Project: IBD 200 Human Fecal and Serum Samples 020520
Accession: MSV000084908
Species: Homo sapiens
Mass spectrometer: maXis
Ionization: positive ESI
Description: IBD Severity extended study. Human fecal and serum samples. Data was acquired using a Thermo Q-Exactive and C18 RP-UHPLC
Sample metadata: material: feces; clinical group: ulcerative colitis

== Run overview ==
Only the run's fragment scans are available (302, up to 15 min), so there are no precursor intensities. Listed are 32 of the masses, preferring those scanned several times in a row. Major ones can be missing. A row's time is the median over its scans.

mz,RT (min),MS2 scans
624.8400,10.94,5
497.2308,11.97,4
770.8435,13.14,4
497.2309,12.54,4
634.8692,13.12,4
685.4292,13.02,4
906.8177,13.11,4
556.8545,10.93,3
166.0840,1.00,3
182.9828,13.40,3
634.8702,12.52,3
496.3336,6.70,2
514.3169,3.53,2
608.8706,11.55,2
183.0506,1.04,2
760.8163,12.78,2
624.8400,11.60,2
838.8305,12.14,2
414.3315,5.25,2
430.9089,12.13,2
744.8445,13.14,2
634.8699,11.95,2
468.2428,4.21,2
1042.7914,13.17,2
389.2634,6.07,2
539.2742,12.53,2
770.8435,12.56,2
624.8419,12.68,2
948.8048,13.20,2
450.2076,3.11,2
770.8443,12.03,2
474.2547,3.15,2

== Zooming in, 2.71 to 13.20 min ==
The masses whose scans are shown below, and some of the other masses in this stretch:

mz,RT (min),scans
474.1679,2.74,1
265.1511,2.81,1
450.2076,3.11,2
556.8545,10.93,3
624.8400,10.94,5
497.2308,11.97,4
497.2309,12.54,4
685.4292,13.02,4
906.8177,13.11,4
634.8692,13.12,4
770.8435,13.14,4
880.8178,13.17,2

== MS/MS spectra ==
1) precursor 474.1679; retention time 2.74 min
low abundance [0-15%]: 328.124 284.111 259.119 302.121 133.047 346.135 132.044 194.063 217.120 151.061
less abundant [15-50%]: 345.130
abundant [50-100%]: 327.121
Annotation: Likely Folinic acid, Nc1nc(=O)c2c([nH]1)NCC(CNc1ccc(C(=O)NC(CCC(=O)O)C(=O)O)cc1)N2C=O (C20H23N7O7, [M+H]+). Class: Carboxylic acids and derivatives.
Assigned peaks: 345.130 = C15H17N6O4+ loss of C5H7NO3; 132.044 = C8H6NO+
Chance of each structure for C20H23N7O7 [M+H]+: Folinic acid, Nc1nc(=O)c2c([nH]1)NCC(CNc1ccc(C(=O)NC(CCC(=O)O)C(=O)O)cc1)N2C=O: 74%; CN1C(=O)c2nc(N)nc(=O)n2CC1CNc1ccc(C(=O)NC(CCC(=O)O)C(=O)O)cc1: 5%; 10-Formyltetrahydrofolate, Nc1nc2c(c(=O)[nH]1)NC(CN(C=O)c1ccc(C(=O)NC(CCC(=O)O)C(=O)O)cc1)CN2: 3%; none of these: 18%

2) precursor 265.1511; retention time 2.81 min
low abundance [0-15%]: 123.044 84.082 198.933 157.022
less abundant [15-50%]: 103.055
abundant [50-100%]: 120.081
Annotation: Best ion formula, uncertain: C14H21N2O3+.
Assigned peaks: 120.081 = C8H10N+ loss of C6H11NO3; 103.055 = C8H7+ loss of C6H14N2O3; 84.082 = C5H10N+ loss of C9H11NO3

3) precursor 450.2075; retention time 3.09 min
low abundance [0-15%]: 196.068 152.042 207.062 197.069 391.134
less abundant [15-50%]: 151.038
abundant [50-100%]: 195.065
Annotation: C23H32NO8+; most likely C23H32NO8 as [M]+. No structure assigned. Class: Benzene and substituted derivatives.
Assigned peaks: 195.065 = C10H11O4+; 151.038 = C8H7O3+
Chance of each structure for C23H32NO8 [M]+: COc1cc(C(O)C(CO)Oc2ccc(C(=O)OCC[N+](C)(C)C)cc2OC)ccc1O (in silico): 20%; none of these: 80%

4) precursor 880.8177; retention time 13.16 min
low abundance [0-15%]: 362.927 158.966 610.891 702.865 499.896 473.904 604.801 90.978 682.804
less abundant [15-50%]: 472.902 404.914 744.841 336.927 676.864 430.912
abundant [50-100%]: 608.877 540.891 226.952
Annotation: Probably not a sample metabolite as such: salt cluster ion, C11H13N2O26Na11K+.

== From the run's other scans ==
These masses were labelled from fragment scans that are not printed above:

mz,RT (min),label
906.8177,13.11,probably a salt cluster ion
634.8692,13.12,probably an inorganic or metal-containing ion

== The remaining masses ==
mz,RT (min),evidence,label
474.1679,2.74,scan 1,"likely Folinic acid, C20H23N7O7 [M+H]+"
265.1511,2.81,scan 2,tentatively C14H21N2O3+
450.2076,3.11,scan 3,probably C23H32NO8 [M]+
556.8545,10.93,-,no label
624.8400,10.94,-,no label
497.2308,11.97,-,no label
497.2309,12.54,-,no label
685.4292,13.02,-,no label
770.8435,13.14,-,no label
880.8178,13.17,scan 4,probably a salt cluster ion